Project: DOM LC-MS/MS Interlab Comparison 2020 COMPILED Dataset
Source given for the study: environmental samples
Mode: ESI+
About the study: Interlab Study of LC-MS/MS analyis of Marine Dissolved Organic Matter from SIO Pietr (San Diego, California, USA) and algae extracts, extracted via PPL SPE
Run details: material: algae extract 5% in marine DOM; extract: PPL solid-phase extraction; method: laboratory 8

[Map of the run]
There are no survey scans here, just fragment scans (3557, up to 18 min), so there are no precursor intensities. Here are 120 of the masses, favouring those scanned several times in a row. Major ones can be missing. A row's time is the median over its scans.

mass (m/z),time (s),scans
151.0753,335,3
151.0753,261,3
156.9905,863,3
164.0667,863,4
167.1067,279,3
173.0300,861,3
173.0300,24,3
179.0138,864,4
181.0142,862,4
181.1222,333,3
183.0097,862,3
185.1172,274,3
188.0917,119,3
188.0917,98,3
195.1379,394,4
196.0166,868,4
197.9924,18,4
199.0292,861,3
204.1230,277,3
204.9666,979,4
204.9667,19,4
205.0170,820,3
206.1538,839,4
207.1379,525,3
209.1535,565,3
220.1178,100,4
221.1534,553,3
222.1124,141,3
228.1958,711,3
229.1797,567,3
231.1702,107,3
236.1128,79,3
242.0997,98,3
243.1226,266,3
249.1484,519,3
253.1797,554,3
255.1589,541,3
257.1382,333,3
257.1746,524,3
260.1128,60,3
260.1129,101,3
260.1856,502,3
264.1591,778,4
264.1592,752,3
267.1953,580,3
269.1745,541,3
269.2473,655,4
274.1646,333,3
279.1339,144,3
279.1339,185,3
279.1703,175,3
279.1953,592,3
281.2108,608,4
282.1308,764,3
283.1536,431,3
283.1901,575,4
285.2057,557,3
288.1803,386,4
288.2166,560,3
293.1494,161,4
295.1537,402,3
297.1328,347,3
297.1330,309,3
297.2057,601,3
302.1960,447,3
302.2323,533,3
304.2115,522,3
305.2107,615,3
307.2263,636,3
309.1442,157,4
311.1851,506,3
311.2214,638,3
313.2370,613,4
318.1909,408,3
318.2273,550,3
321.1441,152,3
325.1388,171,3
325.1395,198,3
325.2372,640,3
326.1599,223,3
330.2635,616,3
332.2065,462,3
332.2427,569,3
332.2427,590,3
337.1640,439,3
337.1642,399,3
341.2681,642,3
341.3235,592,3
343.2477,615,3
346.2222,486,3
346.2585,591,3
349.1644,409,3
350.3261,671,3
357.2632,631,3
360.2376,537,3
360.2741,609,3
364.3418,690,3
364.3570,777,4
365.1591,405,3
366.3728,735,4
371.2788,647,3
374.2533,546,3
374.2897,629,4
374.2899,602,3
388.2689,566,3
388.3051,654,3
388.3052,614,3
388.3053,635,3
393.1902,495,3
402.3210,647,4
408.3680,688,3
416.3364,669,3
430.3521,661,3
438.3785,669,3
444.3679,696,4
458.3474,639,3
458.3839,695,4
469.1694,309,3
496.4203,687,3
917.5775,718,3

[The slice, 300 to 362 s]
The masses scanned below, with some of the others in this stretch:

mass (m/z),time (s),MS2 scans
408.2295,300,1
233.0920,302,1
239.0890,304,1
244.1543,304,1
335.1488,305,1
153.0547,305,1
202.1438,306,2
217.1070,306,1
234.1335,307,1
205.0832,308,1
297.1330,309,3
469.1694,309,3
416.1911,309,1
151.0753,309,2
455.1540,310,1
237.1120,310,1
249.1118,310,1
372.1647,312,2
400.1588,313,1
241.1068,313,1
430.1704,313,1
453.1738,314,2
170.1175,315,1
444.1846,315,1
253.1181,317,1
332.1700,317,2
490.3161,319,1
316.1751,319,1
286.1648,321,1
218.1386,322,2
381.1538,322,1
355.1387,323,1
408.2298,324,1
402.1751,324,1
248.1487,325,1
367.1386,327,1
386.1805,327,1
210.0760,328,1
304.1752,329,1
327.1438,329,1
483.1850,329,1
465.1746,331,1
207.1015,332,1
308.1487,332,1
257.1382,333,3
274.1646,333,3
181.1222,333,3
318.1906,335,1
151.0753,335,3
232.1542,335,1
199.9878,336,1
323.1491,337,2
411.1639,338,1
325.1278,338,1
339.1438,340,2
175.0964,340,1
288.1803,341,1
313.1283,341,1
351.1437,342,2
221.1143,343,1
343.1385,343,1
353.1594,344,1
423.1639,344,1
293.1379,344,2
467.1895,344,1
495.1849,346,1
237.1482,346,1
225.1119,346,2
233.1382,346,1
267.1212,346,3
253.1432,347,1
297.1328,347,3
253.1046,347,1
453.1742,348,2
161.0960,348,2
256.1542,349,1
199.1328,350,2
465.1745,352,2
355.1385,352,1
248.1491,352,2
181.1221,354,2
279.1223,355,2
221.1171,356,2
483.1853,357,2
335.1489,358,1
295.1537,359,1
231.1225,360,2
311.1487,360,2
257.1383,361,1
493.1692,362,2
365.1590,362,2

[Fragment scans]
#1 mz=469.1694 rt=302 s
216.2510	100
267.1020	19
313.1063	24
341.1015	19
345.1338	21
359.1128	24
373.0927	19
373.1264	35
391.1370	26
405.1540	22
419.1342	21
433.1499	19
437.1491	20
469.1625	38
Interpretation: Ion formula probably C22H29O11+. This scan alone may not settle the call.
Peaks:
  433.1499 C22H25O9+ (2 H2O lost)
  419.1342 C21H23O9+
  405.1540 C21H25O8+ (CH2O2 + H2O lost)
  373.0927 C19H17O8+
  359.1128 C19H19O7+
  345.1338 C19H21O6+ (C3H8O5 lost)
  341.1015 C19H17O6+

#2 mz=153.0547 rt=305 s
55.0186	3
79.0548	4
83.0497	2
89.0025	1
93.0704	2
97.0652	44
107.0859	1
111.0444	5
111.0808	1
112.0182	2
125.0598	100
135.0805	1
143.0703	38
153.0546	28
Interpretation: Ion formula C8H9O3+; adduct and structure open.
Peaks:
  153.0546 C8H9O3+ precursor
  125.0598 C7H9O2+ (CO lost)
  111.0444 C6H7O2+ (C2H2O lost)
  97.0652 C6H9O+ (C2O2 lost)
  79.0548 C6H7+ (C2H2O3 lost)

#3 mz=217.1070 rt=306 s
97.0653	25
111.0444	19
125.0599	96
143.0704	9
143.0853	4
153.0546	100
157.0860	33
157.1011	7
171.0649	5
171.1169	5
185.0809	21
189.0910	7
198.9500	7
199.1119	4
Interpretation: C10H17O5+; most likely C10H16O5 as [M+H]+. No structure assigned.
Ranked candidates for C10H16O5 [M+H]+:
  dimethyl 4-oxooctanedioate, COC(=O)CCCC(=O)CCC(=O)OC 0.06
  dimethyl 3-acetylhexanedioate, COC(=O)CCC(CC(=O)OC)C(C)=O 0.04
  not listed 0.90
Peaks:
  185.0809 C9H13O4+ (CH4O lost)
  171.0649 C8H11O4+ (C2H6O lost)
  157.0860 C8H13O3+ (C2H4O2 lost)
  153.0546 C8H9O3+
  143.0704 C7H11O3+ (C3H6O2 lost)
  125.0599 C7H9O2+ (C3H8O3 lost)
  111.0444 C6H7O2+ (C4H10O3 lost)
  97.0653 C6H9O+ (C4H8O4 lost)

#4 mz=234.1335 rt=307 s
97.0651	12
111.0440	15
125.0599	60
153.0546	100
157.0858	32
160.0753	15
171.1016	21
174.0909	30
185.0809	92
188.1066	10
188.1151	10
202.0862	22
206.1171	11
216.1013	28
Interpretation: Comes out with scan 3, and the two masses fit one molecule, C10H16O5, as [M+H]+ there and [M+NH4]+ here. That would make the ion C10H20NO5+.
Ranked candidates for C10H16O5 [M+NH4]+:
  dimethyl 3-acetylhexanedioate, COC(=O)CCC(CC(=O)OC)C(C)=O 0.07
  dimethyl 4-oxooctanedioate, COC(=O)CCCC(=O)CCC(=O)OC 0.04
  not listed 0.89
Peaks:
  185.0809 C9H13O4+
  171.1016 C9H15O3+ (CH5NO2 lost)
  157.0858 C8H13O3+ (C2H7NO2 lost)
  153.0546 C8H9O3+
  125.0599 C7H9O2+
  111.0440 C6H7O2+
  97.0651 C6H9O+ (C4H11NO4 lost)

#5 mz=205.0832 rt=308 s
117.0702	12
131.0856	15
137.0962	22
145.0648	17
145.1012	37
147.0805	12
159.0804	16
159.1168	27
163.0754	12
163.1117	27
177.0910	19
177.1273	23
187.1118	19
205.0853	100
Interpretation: Ion formula probably C10H14NaO3+.

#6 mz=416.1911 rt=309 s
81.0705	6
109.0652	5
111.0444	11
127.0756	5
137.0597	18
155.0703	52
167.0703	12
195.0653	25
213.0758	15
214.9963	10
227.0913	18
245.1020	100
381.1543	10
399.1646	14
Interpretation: C19H30NO9+; most likely C19H26O9 as [M+NH4]+. No structure assigned.
Peaks:
  399.1646 C19H27O9+ (NH3 lost)
  381.1543 C19H25O8+ (H2O + NH3 lost)
  245.1020 C11H17O6+ (C8H13NO3 lost)
  227.0913 C11H15O5+ (C8H15NO4 lost)
  213.0758 C10H13O5+
  195.0653 C10H11O4+
  167.0703 C9H11O3+
  155.0703 C8H11O3+
  137.0597 C8H9O2+
  127.0756 C7H11O2+
  111.0444 C6H7O2+
  109.0652 C7H9O+
  81.0705 C6H9+

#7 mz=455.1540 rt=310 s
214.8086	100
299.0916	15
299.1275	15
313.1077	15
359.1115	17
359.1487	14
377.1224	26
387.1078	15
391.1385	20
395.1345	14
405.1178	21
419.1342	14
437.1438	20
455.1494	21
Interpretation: C21H27O11+; most likely C21H26O11 as [M+H]+. No structure assigned.
Ranked candidates for C21H26O11 [M+H]+:
  COC1C(=O)OC2OC34C(=O)OC5C(O)C(C(C)(C)C)C21C53C(O)C1OC(=O)C(C)C14O 0.17
  COC(=O)C12OCC34C(CC5C(C)=C(O)C(=O)C(O)C5(C)C3C(O)C1O)OC(=O)C(O)C24 (in silico) 0.12
  COC(=O)C12OCC34C(CC5C(C)=CC(=O)C(O)C5(C)C3C(O)C1O)OC(=O)C(O)C24O (in silico) 0.03
  not listed 0.68
Peaks:
  437.1438 C21H25O10+ (H2O lost)
  419.1342 C21H23O9+ (2 H2O lost)
  405.1178 C20H21O9+
  395.1345 C19H23O9+ (C2H4O2 lost)
  391.1385 C20H23O8+ (CH2O2 + H2O lost)
  387.1078 C20H19O8+
  359.1487 C20H23O6+ (CH4O5 lost)
  313.1077 C18H17O5+
  299.1275 C18H19O4+ (C3H8O7 lost)

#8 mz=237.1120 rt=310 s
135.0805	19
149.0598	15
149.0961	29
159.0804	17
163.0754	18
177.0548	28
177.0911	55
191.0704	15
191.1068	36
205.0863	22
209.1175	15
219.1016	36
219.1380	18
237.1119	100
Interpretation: Ion formula C13H17O4+; adduct and structure open.
Peaks:
  237.1119 C13H17O4+ precursor
  219.1016 C13H15O3+ (H2O lost)
  209.1175 C12H17O3+ (CO lost)
  205.0863 C12H13O3+ (CH4O lost)
  191.1068 C12H15O2+ (CH2O2 lost)
  191.0704 C11H11O3+ (C2H6O lost)
  177.0911 C11H13O2+ (C2H4O2 lost)
  177.0548 C10H9O3+ (C3H8O lost)
  163.0754 C10H11O2+ (C3H6O2 lost)
  159.0804 C11H11O+ (C2H6O3 lost)
  149.0961 C10H13O+ (C3H4O3 lost)
  149.0598 C9H9O2+ (C4H8O2 lost)
  135.0805 C9H11O+ (C4H6O3 lost)

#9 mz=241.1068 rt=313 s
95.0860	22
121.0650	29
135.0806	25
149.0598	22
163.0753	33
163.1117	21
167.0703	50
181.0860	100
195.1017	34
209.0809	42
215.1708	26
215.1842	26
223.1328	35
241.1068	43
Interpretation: C12H17O5+; most likely C12H16O5 as [M+H]+. No structure assigned.
Peaks:
  241.1068 C12H17O5+ precursor
  209.0809 C11H13O4+ (CH4O lost)
  195.1017 C11H15O3+ (CH2O2 lost)
  181.0860 C10H13O3+ (C2H4O2 lost)
  167.0703 C9H11O3+ (C3H6O2 lost)
  163.1117 C11H15O+ (CH2O4 lost)
  163.0753 C10H11O2+ (C2H6O3 lost)
  149.0598 C9H9O2+ (C3H8O3 lost)
  135.0806 C9H11O+ (C3H6O4 lost)
  121.0650 C8H9O+ (C4H8O4 lost)
  95.0860 C7H11+ (C5H6O5 lost)

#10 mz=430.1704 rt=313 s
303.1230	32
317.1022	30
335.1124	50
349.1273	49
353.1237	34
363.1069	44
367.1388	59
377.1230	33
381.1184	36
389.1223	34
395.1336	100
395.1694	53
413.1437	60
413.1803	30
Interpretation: Ion formula C19H28NO10+; adduct and structure open.
Peaks:
  413.1437 C19H25O10+ (NH3 lost)
  395.1336 C19H23O9+ (H2O + NH3 lost)
  381.1184 C18H21O9+
  377.1230 C19H21O8+ (2 H2O + NH3 lost)
  367.1388 C18H23O8+ (CH5NO2 lost)
  353.1237 C17H21O8+ (C2H7NO2 lost)
  335.1124 C17H19O7+
  317.1022 C17H17O6+
  303.1230 C17H19O5+

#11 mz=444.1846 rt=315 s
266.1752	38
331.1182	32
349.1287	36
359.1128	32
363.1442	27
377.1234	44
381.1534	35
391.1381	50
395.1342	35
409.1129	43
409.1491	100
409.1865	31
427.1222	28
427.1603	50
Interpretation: Ion formula C20H30NO10+; adduct and structure open.
Peaks:
  427.1603 C20H27O10+ (NH3 lost)
  409.1491 C20H25O9+ (H2O + NH3 lost)
  395.1342 C19H23O9+
  377.1234 C19H21O8+
  363.1442 C19H23O7+
  359.1128 C19H19O7+
  349.1287 C18H21O7+
  331.1182 C18H19O6+
  266.1752 C15H24NO3+ (C5H6O7 lost)

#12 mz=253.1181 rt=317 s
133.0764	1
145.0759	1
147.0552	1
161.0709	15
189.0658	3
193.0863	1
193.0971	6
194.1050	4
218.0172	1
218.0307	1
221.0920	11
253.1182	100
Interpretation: C12H17N2O4+; most likely C12H16N2O4 as [M+H]+. No structure assigned.
Peaks:
  253.1182 C12H17N2O4+ precursor
  221.0920 C11H13N2O3+ (CH4O lost)
  194.1050 C10H14N2O2+•
  193.0971 C10H13N2O2+ (C2H4O2 lost)
  193.0863 C11H13O3+ (CH4N2O lost)
  189.0658 C10H9N2O2+
  161.0709 C9H9N2O+ (C3H8O3 lost)
  147.0552 C8H7N2O+ (C4H10O3 lost)
  133.0764 C8H9N2+ (C4H8O4 lost)

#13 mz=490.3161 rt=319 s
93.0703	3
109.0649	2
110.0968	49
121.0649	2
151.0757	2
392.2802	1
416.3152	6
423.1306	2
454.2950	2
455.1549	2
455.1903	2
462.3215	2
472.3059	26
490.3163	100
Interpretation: Ion formula C28H44NO6+; adduct and structure open.
Peaks:
  490.3163 C28H44NO6+ precursor
  472.3059 C28H42NO5+ (H2O lost)
  454.2950 C28H40NO4+ (2 H2O lost)
  110.0968 C7H12N+
  93.0703 C7H9+

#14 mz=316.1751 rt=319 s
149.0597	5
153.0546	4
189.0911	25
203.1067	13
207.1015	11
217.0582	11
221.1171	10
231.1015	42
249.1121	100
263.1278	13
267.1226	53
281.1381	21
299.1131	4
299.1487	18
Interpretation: C15H26NO6+; most likely C15H22O6 as [M+NH4]+. No structure assigned.
Peaks:
  299.1487 C15H23O6+ (NH3 lost)
  281.1381 C15H21O5+ (H2O + NH3 lost)
  267.1226 C14H19O5+
  263.1278 C15H19O4+ (2 H2O + NH3 lost)
  249.1121 C14H17O4+
  231.1015 C14H15O3+
  221.1171 C13H17O3+
  217.0582 C8H11NO6+•
  207.1015 C12H15O3+
  203.1067 C13H15O2+
  189.0911 C12H13O2+
  149.0597 C9H9O2+

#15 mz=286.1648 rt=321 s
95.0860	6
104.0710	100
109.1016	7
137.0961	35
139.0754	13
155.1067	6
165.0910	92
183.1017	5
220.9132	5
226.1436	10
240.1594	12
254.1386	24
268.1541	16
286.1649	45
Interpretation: Ion formula C14H24NO5+; adduct and structure open.
Peaks:
  286.1649 C14H24NO5+ precursor
  268.1541 C14H22NO4+ (H2O lost)
  254.1386 C13H20NO4+ (CH4O lost)
  240.1594 C13H22NO3+ (CH2O2 lost)
  226.1436 C12H20NO3+ (C2H4O2 lost)
  183.1017 C10H15O3+ (C4H9NO2 lost)
  165.0910 C10H13O2+ (C4H11NO3 lost)
  155.1067 C9H15O2+ (C5H9NO3 lost)
  139.0754 C8H11O2+ (C6H13NO3 lost)
  137.0961 C9H13O+ (C5H11NO4 lost)
  109.1016 C8H13+ (C6H11NO5 lost)
  104.0710 C4H10NO2+ (C10H14O3 lost)
  95.0860 C7H11+ (C7H13NO5 lost)

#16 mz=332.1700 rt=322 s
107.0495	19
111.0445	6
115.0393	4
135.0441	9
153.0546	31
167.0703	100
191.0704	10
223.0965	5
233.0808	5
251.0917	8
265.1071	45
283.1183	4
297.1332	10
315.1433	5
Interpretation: C15H26NO7+; most likely C15H22O7 as [M+NH4]+. No structure assigned.
Peaks:
  297.1332 C15H21O6+ (H2O + NH3 lost)
  265.1071 C14H17O5+
  251.0917 C13H15O5+
  233.0808 C13H13O4+
  223.0965 C12H15O4+
  167.0703 C9H11O3+ (C6H15NO4 lost)
  153.0546 C8H9O3+ (C7H17NO4 lost)
  135.0441 C8H7O2+
  111.0445 C6H7O2+
  107.0495 C7H7O+

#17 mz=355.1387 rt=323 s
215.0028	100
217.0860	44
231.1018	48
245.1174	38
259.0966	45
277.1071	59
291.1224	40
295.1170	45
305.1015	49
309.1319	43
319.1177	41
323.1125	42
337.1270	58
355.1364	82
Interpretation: Precursor loses CH4O to 323.1125, 2 H2O to 319.1177, CH2O2 + H2O to 291.1224. No formula scored well. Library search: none.

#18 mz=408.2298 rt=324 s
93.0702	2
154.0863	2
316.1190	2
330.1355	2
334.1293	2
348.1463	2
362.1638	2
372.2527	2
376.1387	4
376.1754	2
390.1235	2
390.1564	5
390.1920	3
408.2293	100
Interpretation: Small ions: 154.0863 C8H12NO2+, 93.0702 C7H9+. No formula scored well. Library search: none.

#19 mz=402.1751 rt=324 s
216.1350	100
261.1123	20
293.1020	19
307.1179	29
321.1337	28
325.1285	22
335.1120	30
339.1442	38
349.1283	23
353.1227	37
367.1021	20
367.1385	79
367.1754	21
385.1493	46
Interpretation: C18H28NO9+; most likely C18H24O9 as [M+NH4]+. No structure assigned.
Peaks:
  385.1493 C18H25O9+ (NH3 lost)
  367.1385 C18H23O8+ (H2O + NH3 lost)
  353.1227 C17H21O8+
  349.1283 C18H21O7+ (2 H2O + NH3 lost)
  339.1442 C17H23O7+ (CH5NO2 lost)
  325.1285 C16H21O7+ (C2H7NO2 lost)
  321.1337 C17H21O6+
  307.1179 C16H19O6+
  293.1020 C15H17O6+
  261.1123 C15H17O4+

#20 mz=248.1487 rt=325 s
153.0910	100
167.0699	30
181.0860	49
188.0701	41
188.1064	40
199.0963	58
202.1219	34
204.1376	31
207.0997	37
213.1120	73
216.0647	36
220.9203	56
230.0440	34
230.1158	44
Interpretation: Ion formula C11H22NO5+; adduct and structure open. This scan alone may not settle the call.

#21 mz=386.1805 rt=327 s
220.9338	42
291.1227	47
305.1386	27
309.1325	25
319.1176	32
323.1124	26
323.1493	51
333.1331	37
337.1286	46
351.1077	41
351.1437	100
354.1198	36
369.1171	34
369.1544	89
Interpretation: Ion formula C18H28NO8+; adduct and structure open.
Peaks:
  369.1544 C18H25O8+ (NH3 lost)
  351.1437 C18H23O7+ (H2O + NH3 lost)
  337.1286 C17H21O7+
  333.1331 C18H21O6+ (2 H2O + NH3 lost)
  323.1493 C17H23O6+ (CH5NO2 lost)
  323.1124 C16H19O7+
  319.1176 C17H19O6+
  305.1386 C17H21O5+
  291.1227 C16H19O5+

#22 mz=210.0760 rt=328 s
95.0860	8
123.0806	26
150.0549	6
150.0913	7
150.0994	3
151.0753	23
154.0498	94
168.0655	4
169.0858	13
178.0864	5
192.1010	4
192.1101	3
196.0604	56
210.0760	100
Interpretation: Ion formula C10H12NO4+; adduct and structure open.
Peaks:
  210.0760 C10H12NO4+ precursor
  196.0604 C9H10NO4+ (CH2 lost)
  168.0655 C8H10NO3+ (C2H2O lost)
  154.0498 C7H8NO3+ (C3H4O lost)
  151.0753 C9H11O2+ (CHNO2 lost)
  150.0549 C8H8NO2+ (C2H4O2 lost)
  123.0806 C8H11O+ (C2HNO3 lost)
  95.0860 C7H11+ (C3HNO4 lost)

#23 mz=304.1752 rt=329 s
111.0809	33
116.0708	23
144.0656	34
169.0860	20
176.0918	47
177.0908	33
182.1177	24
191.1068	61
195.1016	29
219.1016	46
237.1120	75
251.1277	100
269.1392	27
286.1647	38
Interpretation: Ion formula C14H26NO6+; adduct and structure open.
Peaks:
  286.1647 C14H24NO5+ (H2O lost)
  269.1392 C14H21O5+ (H2O + NH3 lost)
  251.1277 C14H19O4+ (2 H2O + NH3 lost)
  237.1120 C13H17O4+
  219.1016 C13H15O3+
  195.1016 C11H15O3+
  191.1068 C12H15O2+
  182.1177 C10H16NO2+ (C4H10O4 lost)
  177.0908 C11H13O2+
  176.0918 C7H14NO4+ (C7H12O2 lost)
  169.0860 C9H13O3+ (C5H13NO3 lost)
  111.0809 C7H11O+ (C7H15NO5 lost)

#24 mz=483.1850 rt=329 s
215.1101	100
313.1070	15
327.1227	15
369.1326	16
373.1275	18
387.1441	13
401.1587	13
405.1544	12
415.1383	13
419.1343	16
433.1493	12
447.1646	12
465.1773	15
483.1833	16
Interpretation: Ion formula probably C23H31O11+. This ion alone may not settle the call.

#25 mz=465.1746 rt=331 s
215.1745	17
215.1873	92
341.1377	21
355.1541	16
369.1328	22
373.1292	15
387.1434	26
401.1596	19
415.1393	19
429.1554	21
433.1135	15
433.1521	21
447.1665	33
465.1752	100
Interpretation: C23H29O10+; most likely C23H28O10 as [M+H]+. No structure assigned.
Peaks:
  465.1752 C23H29O10+ precursor
  447.1665 C23H27O9+ (H2O lost)
  429.1554 C23H25O8+ (2 H2O lost)
  415.1393 C22H23O8+
  401.1596 C22H25O7+ (CH2O2 + H2O lost)
  387.1434 C21H23O7+ (C2H6O3 lost)
  373.1292 C20H21O7+ (C3H8O3 lost)
  369.1328 C21H21O6+
  355.1541 C21H23O5+ (C2H6O5 lost)

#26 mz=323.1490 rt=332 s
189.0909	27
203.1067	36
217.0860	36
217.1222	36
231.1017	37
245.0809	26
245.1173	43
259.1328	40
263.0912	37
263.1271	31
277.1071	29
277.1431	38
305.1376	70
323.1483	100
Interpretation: C17H23O6+; most likely C17H22O6 as [M+H]+. No structure assigned.
Peaks:
  323.1483 C17H23O6+ precursor
  277.1431 C16H21O4+ (CH2O2 lost)
  277.1071 C15H17O5+ (C2H6O lost)
  263.0912 C14H15O5+ (C3H8O lost)
  259.1328 C16H19O3+ (CH2O2 + H2O lost)
  245.1173 C15H17O3+ (C2H6O3 lost)
  245.0809 C14H13O4+
  231.1017 C14H15O3+ (C3H8O3 lost)
  217.1222 C14H17O2+ (C3H6O4 lost)
  217.0860 C13H13O3+ (C4H10O3 lost)
  203.1067 C13H15O2+ (C4H8O4 lost)
  189.0909 C12H13O2+ (C5H10O4 lost)

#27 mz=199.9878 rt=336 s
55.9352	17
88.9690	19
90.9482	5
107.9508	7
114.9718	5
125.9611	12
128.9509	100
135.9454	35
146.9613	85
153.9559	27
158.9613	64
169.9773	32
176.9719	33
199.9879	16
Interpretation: Reads as inorganic or metal-containing ion.

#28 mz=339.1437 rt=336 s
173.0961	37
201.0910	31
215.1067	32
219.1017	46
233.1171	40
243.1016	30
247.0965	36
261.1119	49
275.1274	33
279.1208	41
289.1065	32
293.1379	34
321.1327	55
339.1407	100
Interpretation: Precursor loses CH2O2 + H2O to 275.1274. No formula scored well. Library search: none.

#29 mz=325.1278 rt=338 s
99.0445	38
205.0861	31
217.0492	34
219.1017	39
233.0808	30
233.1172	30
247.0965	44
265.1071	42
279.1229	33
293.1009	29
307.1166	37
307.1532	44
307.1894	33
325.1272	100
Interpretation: C16H21O7+; most likely C16H20O7 as [M+H]+. No structure assigned.
Peaks:
  325.1272 C16H21O7+ precursor
  279.1229 C15H19O5+ (CH2O2 lost)
  265.1071 C14H17O5+ (C2H4O2 lost)
  247.0965 C14H15O4+ (C2H6O3 lost)
  233.1172 C14H17O3+ (C2H4O4 lost)
  233.0808 C13H13O4+ (C3H8O3 lost)
  219.1017 C13H15O3+ (C3H6O4 lost)
  205.0861 C12H13O3+ (C4H8O4 lost)
  99.0445 C5H7O2+

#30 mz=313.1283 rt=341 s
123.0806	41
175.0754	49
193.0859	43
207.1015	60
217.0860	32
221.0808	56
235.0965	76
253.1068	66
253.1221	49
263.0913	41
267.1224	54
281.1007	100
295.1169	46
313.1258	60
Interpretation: C15H21O7+; most likely C15H20O7 as [M+H]+. No structure assigned.
Peaks:
  313.1258 C15H21O7+ precursor
  267.1224 C14H19O5+ (CH2O2 lost)
  263.0913 C14H15O5+
  253.1068 C13H17O5+ (C2H4O2 lost)
  235.0965 C13H15O4+ (C2H6O3 lost)
  221.0808 C12H13O4+ (C3H8O3 lost)
  217.0860 C13H13O3+
  207.1015 C12H15O3+ (C3H6O4 lost)
  193.0859 C11H13O3+ (C4H8O4 lost)
  175.0754 C11H11O2+ (C4H10O5 lost)
  123.0806 C8H11O+ (C7H10O6 lost)

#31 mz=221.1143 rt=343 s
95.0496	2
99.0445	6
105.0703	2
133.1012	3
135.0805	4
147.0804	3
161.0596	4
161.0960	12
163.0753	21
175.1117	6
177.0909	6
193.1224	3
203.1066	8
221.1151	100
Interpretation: C11H18NaO3+; most likely C11H18O3 as [M+Na]+. No structure assigned.

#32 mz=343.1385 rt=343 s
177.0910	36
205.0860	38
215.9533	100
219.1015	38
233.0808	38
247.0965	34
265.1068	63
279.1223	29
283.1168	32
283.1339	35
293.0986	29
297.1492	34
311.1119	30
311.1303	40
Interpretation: C16H23O8+; most likely C16H22O8 as [M+H]+. No structure assigned.
Peaks:
  265.1068 C14H17O5+ (C2H6O3 lost)
  247.0965 C14H15O4+
  233.0808 C13H13O4+
  219.1015 C13H15O3+ (C3H8O5 lost)
  205.0860 C12H13O3+ (C4H10O5 lost)
  177.0910 C11H13O2+ (C5H10O6 lost)

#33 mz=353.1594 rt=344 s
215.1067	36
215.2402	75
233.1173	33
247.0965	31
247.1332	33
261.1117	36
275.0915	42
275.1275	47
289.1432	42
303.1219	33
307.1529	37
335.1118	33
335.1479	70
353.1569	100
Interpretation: Precursor loses CH2O2 + H2O to 289.1432. No formula scored well. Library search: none.

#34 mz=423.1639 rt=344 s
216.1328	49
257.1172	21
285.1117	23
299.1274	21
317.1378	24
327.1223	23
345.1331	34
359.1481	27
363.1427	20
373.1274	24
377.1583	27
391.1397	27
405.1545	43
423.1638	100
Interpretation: Ion formula probably C21H27O9+.

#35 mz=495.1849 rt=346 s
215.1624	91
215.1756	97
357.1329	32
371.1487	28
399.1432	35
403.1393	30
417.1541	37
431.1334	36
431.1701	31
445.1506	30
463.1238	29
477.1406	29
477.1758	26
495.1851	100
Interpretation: Ion formula probably C24H31O11+.
Peaks:
  495.1851 C24H31O11+ precursor
  477.1758 C24H29O10+ (H2O lost)
  445.1506 C23H25O9+
  431.1701 C23H27O8+ (CH2O2 + H2O lost)
  431.1334 C22H23O9+
  417.1541 C22H25O8+ (C2H6O3 lost)
  403.1393 C21H23O8+ (C3H8O3 lost)
  371.1487 C21H23O6+ (C3H8O5 lost)
  357.1329 C20H21O6+ (C4H10O5 lost)

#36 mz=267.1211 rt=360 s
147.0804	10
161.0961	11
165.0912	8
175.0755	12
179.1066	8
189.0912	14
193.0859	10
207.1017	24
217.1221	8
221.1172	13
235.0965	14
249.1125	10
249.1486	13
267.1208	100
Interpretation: Ion formula probably C12H20NaO5+. This ion alone may not settle the call.
Peaks:
  267.1208 C12H20NaO5+ precursor
  207.1017 C12H15O3+
  193.0859 C11H13O3+
  189.0912 C12H13O2+
  179.1066 C11H15O2+
  175.0755 C11H11O2+
  165.0912 C10H13O2+
  161.0961 C11H13O+
  147.0804 C10H11O+

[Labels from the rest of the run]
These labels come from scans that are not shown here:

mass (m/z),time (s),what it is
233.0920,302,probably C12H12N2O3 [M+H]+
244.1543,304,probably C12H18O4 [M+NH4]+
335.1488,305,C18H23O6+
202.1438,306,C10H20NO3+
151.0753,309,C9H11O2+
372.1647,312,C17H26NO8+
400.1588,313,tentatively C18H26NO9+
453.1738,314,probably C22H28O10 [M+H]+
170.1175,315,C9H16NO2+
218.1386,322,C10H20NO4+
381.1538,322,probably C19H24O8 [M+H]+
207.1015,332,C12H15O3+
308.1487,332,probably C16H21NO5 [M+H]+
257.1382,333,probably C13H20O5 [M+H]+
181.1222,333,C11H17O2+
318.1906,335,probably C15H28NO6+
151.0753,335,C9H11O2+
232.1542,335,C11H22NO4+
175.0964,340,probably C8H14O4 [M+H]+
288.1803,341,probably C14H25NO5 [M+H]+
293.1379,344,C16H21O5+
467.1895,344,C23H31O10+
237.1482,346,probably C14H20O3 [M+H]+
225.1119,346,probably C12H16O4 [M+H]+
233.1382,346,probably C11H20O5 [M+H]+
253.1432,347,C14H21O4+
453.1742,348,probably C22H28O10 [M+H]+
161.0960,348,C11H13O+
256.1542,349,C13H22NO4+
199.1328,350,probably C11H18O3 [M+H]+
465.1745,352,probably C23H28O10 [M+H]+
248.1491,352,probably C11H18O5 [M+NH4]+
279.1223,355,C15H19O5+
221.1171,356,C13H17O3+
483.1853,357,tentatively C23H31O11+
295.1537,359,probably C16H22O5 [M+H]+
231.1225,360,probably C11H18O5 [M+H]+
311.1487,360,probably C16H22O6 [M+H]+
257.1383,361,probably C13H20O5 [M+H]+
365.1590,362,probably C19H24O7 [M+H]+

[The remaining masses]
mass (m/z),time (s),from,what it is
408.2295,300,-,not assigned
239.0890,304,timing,probably [M+Na]+ of the molecule that gives 217.1070 (C10H16O5)
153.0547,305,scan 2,C8H9O3+
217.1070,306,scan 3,probably C10H16O5 [M+H]+
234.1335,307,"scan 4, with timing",probably [M+NH4]+ of the molecule that gives 217.1070 (C10H16O5)
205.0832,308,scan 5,tentatively C10H14NaO3+
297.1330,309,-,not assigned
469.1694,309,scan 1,tentatively C22H29O11+
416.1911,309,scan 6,probably C19H26O9 [M+NH4]+
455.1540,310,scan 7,probably C21H26O11 [M+H]+
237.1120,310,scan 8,C13H17O4+
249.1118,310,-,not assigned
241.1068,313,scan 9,probably C12H16O5 [M+H]+
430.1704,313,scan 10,C19H28NO10+
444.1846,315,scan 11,C20H30NO10+
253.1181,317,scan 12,probably C12H16N2O4 [M+H]+
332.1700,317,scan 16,probably C15H22O7 [M+NH4]+
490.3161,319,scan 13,C28H44NO6+
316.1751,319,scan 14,probably C15H22O6 [M+NH4]+
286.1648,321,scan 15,C14H24NO5+
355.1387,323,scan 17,not assigned
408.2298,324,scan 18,not assigned
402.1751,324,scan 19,probably C18H24O9 [M+NH4]+
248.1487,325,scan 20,probably C11H22NO5+
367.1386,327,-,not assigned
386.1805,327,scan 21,C18H28NO8+
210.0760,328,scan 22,C10H12NO4+
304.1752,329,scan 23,C14H26NO6+
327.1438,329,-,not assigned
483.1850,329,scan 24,tentatively C23H31O11+
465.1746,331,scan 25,probably C23H28O10 [M+H]+
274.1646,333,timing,probably [M+NH4]+ of the molecule that gives 257.1382 (C13H20O5)
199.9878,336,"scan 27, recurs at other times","probably an inorganic or metal-containing ion (perhaps background, or a peak's tail)"
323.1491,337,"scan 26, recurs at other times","probably C17H22O6 [M+H]+ (perhaps background, or a peak's tail)"
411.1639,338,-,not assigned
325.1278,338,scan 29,probably C16H20O7 [M+H]+
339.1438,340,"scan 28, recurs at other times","not assigned (perhaps background, or a peak's tail)"
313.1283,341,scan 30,probably C15H20O7 [M+H]+
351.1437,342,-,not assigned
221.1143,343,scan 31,probably C11H18O3 [M+Na]+
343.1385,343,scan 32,probably C16H22O8 [M+H]+
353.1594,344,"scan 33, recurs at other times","not assigned (perhaps background, or a peak's tail)"
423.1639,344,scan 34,tentatively C21H27O9+
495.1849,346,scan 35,tentatively C24H31O11+
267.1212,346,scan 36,tentatively C12H20NaO5+
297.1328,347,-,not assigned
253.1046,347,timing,probably [M+Na]+ of the molecule that gives 248.1491 (C11H18O5)
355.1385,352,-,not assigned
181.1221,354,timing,probably [M+H-H2O]+ of the molecule that gives 199.1328 (C11H18O3)
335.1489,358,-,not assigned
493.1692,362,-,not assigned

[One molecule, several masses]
- At 306 s, 3 masses probably come from one molecule, C10H16O5: 217.1070 [M+H]+, 239.0890 [M+Na]+ and 234.1335 [M+NH4]+.
- At 333 s, 2 masses probably come from one molecule, C13H20O5: 257.1382 [M+H]+ and 274.1646 [M+NH4]+.
- At 350 s, 2 masses probably come from one molecule, C11H18O3: 199.1328 [M+H]+ and 181.1221 [M+H-H2O]+.
- At 352 s, 2 masses probably come from one molecule, C11H18O5: 248.1491 [M+NH4]+ and 253.1046 [M+Na]+.